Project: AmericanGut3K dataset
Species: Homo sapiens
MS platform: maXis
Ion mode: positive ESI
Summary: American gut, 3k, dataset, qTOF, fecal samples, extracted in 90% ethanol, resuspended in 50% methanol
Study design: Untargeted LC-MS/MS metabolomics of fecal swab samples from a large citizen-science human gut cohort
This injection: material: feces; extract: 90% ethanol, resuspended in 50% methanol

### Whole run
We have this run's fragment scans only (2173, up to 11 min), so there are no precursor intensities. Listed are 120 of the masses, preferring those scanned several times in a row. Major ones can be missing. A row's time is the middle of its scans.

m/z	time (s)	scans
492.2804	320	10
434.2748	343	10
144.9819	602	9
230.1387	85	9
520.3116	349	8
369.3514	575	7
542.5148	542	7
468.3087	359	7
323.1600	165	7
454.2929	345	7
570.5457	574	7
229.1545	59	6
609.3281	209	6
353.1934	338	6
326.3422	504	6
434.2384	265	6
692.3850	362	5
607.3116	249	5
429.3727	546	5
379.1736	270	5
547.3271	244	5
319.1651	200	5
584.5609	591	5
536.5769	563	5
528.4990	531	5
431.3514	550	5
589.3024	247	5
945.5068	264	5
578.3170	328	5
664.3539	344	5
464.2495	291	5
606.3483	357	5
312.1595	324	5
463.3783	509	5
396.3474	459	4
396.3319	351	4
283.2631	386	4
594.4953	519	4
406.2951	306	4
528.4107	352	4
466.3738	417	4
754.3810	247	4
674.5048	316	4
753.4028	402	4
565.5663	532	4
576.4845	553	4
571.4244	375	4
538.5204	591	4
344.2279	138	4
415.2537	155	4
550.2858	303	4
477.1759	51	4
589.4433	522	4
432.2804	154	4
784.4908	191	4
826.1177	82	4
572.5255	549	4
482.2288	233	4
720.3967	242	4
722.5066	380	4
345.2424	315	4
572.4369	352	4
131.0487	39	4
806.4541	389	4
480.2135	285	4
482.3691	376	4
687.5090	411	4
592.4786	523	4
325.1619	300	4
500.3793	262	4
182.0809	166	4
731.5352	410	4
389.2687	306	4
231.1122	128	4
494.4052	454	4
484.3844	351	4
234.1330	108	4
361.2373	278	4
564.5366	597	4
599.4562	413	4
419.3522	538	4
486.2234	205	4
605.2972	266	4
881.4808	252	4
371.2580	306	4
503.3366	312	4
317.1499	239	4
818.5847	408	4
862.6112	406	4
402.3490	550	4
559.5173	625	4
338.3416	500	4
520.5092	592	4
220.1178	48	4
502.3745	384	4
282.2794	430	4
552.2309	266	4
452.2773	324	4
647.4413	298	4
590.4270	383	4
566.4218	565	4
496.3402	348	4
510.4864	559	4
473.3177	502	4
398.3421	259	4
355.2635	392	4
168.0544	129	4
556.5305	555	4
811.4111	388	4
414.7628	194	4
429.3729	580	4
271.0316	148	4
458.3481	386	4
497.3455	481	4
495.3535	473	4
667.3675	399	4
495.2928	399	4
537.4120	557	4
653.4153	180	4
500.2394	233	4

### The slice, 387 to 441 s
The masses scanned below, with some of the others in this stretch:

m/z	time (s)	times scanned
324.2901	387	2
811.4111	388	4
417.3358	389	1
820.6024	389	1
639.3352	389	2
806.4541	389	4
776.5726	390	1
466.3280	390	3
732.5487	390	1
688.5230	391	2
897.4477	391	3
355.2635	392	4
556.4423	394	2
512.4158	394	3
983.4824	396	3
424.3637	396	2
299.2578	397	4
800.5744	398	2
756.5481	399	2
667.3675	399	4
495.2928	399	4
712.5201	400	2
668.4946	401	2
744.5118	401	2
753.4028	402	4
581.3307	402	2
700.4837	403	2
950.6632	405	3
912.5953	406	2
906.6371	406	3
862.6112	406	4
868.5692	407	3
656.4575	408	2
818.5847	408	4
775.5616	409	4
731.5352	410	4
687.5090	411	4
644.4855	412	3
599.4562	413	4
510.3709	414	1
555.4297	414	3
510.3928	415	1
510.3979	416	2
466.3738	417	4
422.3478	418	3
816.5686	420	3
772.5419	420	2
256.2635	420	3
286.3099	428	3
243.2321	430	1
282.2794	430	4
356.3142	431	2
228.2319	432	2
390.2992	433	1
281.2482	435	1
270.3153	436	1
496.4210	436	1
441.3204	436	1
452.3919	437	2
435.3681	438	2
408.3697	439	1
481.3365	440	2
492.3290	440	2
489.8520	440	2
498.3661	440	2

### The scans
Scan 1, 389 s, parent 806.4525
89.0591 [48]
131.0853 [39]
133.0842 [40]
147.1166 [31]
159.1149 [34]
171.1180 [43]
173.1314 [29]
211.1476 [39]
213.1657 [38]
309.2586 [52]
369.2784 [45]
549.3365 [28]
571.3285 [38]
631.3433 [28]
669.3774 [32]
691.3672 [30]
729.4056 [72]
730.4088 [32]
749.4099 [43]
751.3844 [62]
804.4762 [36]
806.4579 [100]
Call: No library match. Formula: undetermined. Fragments with one fitting formula: 173.1314 C13H17+, 147.1166 C11H15+, 131.0853 C10H11+, 89.0591 C4H9O2+.

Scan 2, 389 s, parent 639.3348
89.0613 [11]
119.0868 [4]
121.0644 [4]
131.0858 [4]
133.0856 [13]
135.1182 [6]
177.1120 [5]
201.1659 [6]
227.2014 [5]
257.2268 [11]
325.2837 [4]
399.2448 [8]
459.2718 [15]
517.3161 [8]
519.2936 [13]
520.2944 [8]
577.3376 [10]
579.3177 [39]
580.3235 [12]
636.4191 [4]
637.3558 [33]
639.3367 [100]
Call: Best ion formula, uncertain: C31H52NaO12+.

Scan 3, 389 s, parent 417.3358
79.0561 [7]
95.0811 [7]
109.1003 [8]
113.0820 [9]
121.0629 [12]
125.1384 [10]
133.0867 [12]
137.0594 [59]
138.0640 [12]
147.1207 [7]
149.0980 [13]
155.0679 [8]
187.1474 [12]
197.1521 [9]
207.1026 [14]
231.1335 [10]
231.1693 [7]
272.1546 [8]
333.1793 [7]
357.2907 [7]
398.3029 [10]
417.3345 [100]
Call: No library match. Formula: undetermined. Fragments with one fitting formula: 113.0820 C4H9N4+, 109.1003 C8H13+.

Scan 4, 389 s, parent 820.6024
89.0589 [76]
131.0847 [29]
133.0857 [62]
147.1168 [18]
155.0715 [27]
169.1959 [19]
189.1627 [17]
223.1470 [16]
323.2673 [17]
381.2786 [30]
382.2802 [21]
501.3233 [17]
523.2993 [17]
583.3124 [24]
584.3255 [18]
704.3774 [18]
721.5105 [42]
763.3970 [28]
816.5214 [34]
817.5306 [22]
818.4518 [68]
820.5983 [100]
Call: Best ion formula, uncertain: C40H86NO15+. This scan alone may not settle the call.

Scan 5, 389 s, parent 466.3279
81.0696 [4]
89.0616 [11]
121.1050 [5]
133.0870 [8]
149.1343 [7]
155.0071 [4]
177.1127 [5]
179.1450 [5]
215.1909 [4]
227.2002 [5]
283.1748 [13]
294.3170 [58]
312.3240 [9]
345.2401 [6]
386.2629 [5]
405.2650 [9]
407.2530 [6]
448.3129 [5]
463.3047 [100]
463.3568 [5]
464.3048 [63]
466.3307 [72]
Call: Ion formula C23H49NO6P+; adduct and structure open. This scan alone may not settle the call.

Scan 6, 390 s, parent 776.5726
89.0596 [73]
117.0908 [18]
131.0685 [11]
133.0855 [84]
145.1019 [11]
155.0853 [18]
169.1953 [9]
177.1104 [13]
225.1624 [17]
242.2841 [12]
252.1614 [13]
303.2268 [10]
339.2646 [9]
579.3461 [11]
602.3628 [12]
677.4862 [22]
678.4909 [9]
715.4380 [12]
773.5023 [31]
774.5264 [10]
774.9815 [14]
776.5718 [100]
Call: Ion C38H82NO14+, likely [M+NH4]+ of C38H78O14; structure open.
Structure candidates for C38H78O14 [M+NH4]+, most likely first:
- CCCCCCCCCCCCOCCOCCOCCOCCOCCOCCOCCOCCOCCOCCOCCOCCOCCO: 0.31
- other: 0.69
Peak assignments:
- m/z 89.0596 C4H9O2+
- m/z 117.0908 C6H13O2+
- m/z 133.0855 C6H13O3+
- m/z 155.0853 C12H11+
- m/z 169.1953 C12H25+
- m/z 225.1624 C17H21+
- m/z 242.2841 C16H36N+
- m/z 776.5718 C38H82NO14+ (precursor)

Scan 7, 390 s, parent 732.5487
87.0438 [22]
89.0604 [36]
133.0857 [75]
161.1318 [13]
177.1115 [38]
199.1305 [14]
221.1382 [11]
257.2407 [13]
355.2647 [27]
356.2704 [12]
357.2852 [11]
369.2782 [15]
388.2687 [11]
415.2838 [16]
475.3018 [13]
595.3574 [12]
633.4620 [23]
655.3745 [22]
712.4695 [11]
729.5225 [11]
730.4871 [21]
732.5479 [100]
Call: Tentatively CCCCCCCCCCCCOCCOCCOCCOCCOCCOCCOCCOCCOCCOCCOCCOCCO or a related isomer (C36H74O13, [M+NH4]+). This scan alone may not settle the call.
Structure candidates for C36H74O13 [M+NH4]+, most likely first:
- CCCCCCCCCCCCOCCOCCOCCOCCOCCOCCOCCOCCOCCOCCOCCOCCO: 0.35
- CCCCCCOCCOCCOCCOCCOCCOCCOCCOCCOCCOCCOCCOCCOCCCCCC: 0.04
- CCCCCCCOCCOCCOCCOCCOCCOCCOCCOCCOCCOCCOCCOCCOCCCCC: 0.03
- other: 0.58
Peak assignments:
- m/z 87.0438 C4H7O2+
- m/z 89.0604 C4H9O2+
- m/z 133.0857 C6H13O3+
- m/z 161.1318 C12H17+
- m/z 177.1115 C8H17O4+
- m/z 221.1382 C10H21O5+
- m/z 369.2782 C25H37O2+
- m/z 388.2687 C20H38NO6+
- m/z 732.5479 C36H78NO13+ (precursor)

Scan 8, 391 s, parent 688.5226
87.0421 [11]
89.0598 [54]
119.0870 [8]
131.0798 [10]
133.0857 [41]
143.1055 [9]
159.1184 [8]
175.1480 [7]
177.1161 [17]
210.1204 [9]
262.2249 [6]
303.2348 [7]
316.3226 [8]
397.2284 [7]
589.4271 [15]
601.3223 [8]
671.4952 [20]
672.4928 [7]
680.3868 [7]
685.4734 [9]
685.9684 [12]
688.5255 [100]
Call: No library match. Formula: undetermined. Precursor loses NH3 to 671.4952. Fragments with one fitting formula: 133.0857 C6H13O3+, 89.0598 C4H9O2+.

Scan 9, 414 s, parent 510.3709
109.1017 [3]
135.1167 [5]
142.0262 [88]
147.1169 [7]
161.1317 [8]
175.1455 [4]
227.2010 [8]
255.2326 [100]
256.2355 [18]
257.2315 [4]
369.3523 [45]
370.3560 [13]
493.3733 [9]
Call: Ion formula C29H53NO4P+; adduct and structure open. Likely class: Steroids and steroid derivatives.
Peak assignments:
- m/z 135.1167 C10H15+
- m/z 142.0262 C2H9NO4P+
- m/z 147.1169 C11H15+
- m/z 161.1317 C12H17+

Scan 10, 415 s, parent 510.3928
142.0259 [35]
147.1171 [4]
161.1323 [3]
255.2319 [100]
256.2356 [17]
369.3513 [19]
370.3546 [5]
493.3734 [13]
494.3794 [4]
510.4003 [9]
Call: Best ion formula, uncertain: C26H57NO6P+. This scan alone may not settle the call.
Peak assignments:
- m/z 142.0259 C2H9NO4P+
- m/z 255.2319 C16H31O2+

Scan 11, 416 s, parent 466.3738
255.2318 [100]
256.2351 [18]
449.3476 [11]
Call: Tentatively CCCCCCCCCCCCCC(=O)OCCOCCOCCOCCOCCO or a related isomer (C24H48O7, [M+NH4]+). Likely class: Fatty Acyls.
Peak assignments:
- m/z 255.2318 C16H31O2+
- m/z 449.3476 C24H49O7+ (NH3 lost)

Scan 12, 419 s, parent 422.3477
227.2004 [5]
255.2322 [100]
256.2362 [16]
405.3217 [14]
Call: Ion formula C22H48NO6+; adduct and structure open. Some main peaks are unassigned, so the spectrum may be mixed.

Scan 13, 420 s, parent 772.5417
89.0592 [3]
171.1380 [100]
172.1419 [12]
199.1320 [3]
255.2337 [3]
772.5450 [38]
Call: Tentatively CCCCCCCC(=O)OCCOCCOCCOCCOCCOCCOCCOCCOCCOCCOCCOC(=O)CCCCCCC or a related isomer (C38H74O14, [M+NH4]+). This scan alone may not settle the call.
Structure candidates for C38H74O14 [M+NH4]+, most likely first:
- CCCCCCCC(=O)OCCOCCOCCOCCOCCOCCOCCOCCOCCOCCOCCOC(=O)CCCCCCC: 0.23
- CCCCCCCCCC(=O)OCCOCCOCCOCCOCCOCCOCCOCCOCCOCCOCCOC(=O)CCCCC: 0.19
- CCCCCCCC(=O)OCCOCCOCCOCCOCCOCCOCCOCCOCCOCCOCCOC(=O)C(CC)CCCC: 0.11
- CCCCC(CC)C(=O)OCCOCCOCCOCCOCCOCCOCCOCCOCCOCCOCCOC(=O)C(CC)CCCC: 0.04
- other: 0.43
Peak assignments:
- m/z 171.1380 C10H19O2+
- m/z 772.5450 C38H78NO14+ (precursor)

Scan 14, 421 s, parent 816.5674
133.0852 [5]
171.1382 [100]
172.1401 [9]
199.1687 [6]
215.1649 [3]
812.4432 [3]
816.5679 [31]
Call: Ion C40H82NO15+, likely [M+NH4]+ of C40H78O15; structure open. Another ion of the same compound would help confirm this.
Peak assignments:
- m/z 133.0852 C6H13O3+
- m/z 171.1382 C10H19O2+
- m/z 199.1687 C12H23O2+
- m/z 816.5679 C40H82NO15+ (precursor)

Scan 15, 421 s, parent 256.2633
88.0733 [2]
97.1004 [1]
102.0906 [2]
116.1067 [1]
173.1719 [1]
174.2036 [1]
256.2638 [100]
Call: [M+H]+ of C16H33NO; probably Palmitamide, CCCCCCCCCCCCCCCC(N)=O or a near isomer. Likely class: Fatty Acyls.
Peak assignments:
- m/z 97.1004 C7H13+
- m/z 102.0906 C5H12NO+
- m/z 116.1067 C6H14NO+
- m/z 256.2638 C16H34NO+ (precursor)

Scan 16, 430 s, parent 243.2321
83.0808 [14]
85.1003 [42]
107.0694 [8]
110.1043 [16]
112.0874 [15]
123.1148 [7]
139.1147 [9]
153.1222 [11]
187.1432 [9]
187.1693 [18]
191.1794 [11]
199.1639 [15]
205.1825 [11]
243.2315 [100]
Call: Best ion formula, uncertain: C15H31O2+.

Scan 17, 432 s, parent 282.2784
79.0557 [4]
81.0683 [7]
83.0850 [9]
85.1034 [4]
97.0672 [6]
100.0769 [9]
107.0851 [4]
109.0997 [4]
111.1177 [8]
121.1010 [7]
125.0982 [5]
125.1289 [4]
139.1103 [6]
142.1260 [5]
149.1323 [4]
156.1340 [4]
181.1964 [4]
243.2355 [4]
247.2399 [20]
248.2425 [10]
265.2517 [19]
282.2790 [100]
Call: Best ion formula, uncertain: C18H36NO+.

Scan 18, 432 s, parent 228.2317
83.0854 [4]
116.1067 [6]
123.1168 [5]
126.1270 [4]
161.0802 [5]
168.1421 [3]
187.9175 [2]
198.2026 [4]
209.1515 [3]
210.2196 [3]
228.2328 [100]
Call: Best ion formula, uncertain: C14H30NO+.

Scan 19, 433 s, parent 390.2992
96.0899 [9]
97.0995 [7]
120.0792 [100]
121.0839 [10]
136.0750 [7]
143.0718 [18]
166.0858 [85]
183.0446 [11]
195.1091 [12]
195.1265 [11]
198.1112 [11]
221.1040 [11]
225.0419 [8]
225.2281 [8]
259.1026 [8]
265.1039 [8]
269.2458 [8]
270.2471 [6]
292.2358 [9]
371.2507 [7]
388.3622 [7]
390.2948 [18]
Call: Best ion formula, uncertain: C24H40NO3+.

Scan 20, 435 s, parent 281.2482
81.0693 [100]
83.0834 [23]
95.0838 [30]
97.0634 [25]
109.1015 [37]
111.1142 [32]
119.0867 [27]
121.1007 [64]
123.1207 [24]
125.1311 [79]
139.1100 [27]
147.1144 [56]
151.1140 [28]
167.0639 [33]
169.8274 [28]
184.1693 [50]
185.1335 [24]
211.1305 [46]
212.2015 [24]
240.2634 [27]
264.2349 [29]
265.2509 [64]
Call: Best ion formula, uncertain: C18H33O2+. Some main peaks are unassigned, so the spectrum may be mixed.

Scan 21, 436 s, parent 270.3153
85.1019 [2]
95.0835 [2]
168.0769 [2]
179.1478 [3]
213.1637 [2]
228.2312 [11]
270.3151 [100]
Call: Best ion formula, uncertain: C18H40N+.

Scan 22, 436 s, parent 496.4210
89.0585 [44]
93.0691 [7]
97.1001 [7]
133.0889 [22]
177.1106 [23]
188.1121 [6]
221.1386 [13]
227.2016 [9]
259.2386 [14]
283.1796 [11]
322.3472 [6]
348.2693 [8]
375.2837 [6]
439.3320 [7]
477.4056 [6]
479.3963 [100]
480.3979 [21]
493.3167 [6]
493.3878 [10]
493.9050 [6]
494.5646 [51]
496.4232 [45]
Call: Best ion formula, uncertain: C26H58NO7+. This scan alone may not settle the call.

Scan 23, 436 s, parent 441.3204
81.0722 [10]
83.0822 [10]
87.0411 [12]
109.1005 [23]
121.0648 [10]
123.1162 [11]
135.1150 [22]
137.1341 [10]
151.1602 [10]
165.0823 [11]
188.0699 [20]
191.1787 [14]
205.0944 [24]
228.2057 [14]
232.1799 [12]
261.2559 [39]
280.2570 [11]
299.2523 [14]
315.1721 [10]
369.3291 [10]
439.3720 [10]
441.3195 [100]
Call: Best ion formula, uncertain: C25H45O6+.

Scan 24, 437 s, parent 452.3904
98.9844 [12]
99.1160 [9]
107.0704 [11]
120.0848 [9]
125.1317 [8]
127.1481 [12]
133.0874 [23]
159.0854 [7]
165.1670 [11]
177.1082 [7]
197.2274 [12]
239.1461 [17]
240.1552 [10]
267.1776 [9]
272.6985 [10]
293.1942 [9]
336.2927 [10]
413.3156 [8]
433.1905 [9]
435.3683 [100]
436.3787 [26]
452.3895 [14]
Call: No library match. Formula: undetermined. Fragments with one fitting formula: 127.1481 C9H19+, 125.1317 C9H17+, 107.0704 C4H11O3+, 99.1160 C7H15+.

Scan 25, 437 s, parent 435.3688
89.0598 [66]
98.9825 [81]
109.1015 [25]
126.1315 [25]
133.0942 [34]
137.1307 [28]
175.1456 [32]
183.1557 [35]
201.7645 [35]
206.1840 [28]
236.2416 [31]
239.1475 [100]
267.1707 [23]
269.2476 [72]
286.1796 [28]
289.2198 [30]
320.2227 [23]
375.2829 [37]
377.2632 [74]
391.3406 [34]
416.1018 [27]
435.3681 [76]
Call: Best ion formula, uncertain: C24H51O6+. This scan alone may not settle the call. Some main peaks are unassigned, so the spectrum may be mixed.

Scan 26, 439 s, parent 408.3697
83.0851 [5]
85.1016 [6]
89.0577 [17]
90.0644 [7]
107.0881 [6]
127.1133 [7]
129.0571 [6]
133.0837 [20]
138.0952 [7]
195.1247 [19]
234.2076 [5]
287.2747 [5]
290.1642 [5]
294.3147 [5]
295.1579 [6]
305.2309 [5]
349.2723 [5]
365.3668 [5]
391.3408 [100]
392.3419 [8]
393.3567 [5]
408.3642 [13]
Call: Best ion formula, uncertain: C22H50NO5+. This scan alone may not settle the call.
Structure candidates for C22H46O5 [M+NH4]+, most likely first:
- 2-[2-[2-(2-tetradecoxyethoxy)ethoxy]ethoxy]ethanol, CCCCCCCCCCCCCCOCCOCCOCCOCCO: 0.24
- other: 0.76
Peak assignments:
- m/z 83.0851 C6H11+
- m/z 85.1016 C6H13+
- m/z 294.3147 C20H40N+
- m/z 391.3408 C22H47O5+ (NH3 lost)
- m/z 408.3642 C22H50NO5+ (precursor)

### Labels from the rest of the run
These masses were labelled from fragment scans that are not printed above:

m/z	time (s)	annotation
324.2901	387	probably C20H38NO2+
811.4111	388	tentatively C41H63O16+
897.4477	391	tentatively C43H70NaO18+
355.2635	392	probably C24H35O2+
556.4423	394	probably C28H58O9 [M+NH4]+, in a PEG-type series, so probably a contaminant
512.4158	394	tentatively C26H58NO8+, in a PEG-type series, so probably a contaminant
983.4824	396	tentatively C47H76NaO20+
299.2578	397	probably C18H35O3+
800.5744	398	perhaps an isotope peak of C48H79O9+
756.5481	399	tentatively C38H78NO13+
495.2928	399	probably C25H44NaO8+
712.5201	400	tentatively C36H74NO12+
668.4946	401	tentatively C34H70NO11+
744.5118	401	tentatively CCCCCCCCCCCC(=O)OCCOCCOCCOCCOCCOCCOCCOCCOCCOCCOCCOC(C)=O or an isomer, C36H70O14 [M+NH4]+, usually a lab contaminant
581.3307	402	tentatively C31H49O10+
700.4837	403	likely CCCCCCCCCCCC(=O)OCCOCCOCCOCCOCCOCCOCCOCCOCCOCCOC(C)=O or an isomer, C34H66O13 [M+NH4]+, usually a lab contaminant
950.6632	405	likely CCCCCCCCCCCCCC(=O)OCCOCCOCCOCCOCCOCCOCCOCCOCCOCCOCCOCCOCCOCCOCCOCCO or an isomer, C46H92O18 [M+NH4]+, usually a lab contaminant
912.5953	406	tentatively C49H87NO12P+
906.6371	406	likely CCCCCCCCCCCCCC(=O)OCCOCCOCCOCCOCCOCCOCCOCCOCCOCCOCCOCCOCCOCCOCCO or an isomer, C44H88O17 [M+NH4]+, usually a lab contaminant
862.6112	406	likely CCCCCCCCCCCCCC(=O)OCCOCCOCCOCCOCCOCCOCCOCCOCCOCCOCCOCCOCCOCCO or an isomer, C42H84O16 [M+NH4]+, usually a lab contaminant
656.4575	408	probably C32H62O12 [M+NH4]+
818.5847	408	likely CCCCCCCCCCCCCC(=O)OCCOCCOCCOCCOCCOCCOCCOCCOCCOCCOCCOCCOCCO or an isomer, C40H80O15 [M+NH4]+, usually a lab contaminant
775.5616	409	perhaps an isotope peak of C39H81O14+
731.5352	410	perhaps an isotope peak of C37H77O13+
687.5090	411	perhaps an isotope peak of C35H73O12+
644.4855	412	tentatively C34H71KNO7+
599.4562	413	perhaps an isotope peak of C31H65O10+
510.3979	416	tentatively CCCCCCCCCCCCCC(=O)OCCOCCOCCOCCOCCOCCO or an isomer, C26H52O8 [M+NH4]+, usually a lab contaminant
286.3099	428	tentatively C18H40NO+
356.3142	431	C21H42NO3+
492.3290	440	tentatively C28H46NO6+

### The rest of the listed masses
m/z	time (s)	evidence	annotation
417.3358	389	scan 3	unknown
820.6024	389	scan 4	tentatively C40H86NO15+
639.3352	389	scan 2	tentatively C31H52NaO12+
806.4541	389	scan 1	unknown
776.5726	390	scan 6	probably C38H78O14 [M+NH4]+
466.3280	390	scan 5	probably C23H49NO6P+
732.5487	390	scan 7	tentatively CCCCCCCCCCCCOCCOCCOCCOCCOCCOCCOCCOCCOCCOCCOCCOCCO or an isomer, C36H74O13 [M+NH4]+, usually a lab contaminant
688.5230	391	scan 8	unknown
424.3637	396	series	probably a PEG-type polymer or detergent, in a series with steps of C2H4O
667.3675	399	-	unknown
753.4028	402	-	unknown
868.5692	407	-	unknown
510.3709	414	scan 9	C29H53NO4P+
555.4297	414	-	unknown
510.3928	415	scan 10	tentatively C26H57NO6P+
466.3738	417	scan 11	tentatively CCCCCCCCCCCCCC(=O)OCCOCCOCCOCCOCCO or an isomer, C24H48O7 [M+NH4]+, usually a lab contaminant
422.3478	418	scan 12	probably C22H48NO6+ (the spectrum may be mixed)
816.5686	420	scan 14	probably C40H78O15 [M+NH4]+
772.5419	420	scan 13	tentatively CCCCCCCC(=O)OCCOCCOCCOCCOCCOCCOCCOCCOCCOCCOCCOC(=O)CCCCCCC or an isomer, C38H74O14 [M+NH4]+, usually a lab contaminant
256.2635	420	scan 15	likely Palmitamide or an isomer, C16H33NO [M+H]+, usually a lab contaminant
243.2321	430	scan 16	tentatively C15H31O2+
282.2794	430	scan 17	tentatively C18H36NO+
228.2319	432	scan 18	tentatively C14H30NO+
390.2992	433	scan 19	tentatively C24H40NO3+
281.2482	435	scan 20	tentatively C18H33O2+ (the spectrum may be mixed)
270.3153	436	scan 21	tentatively C18H40N+
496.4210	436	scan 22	tentatively C26H58NO7+
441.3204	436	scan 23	tentatively C25H45O6+
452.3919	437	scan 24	unknown
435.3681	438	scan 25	tentatively C24H51O6+ (the spectrum may be mixed)
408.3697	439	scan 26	tentatively C22H50NO5+
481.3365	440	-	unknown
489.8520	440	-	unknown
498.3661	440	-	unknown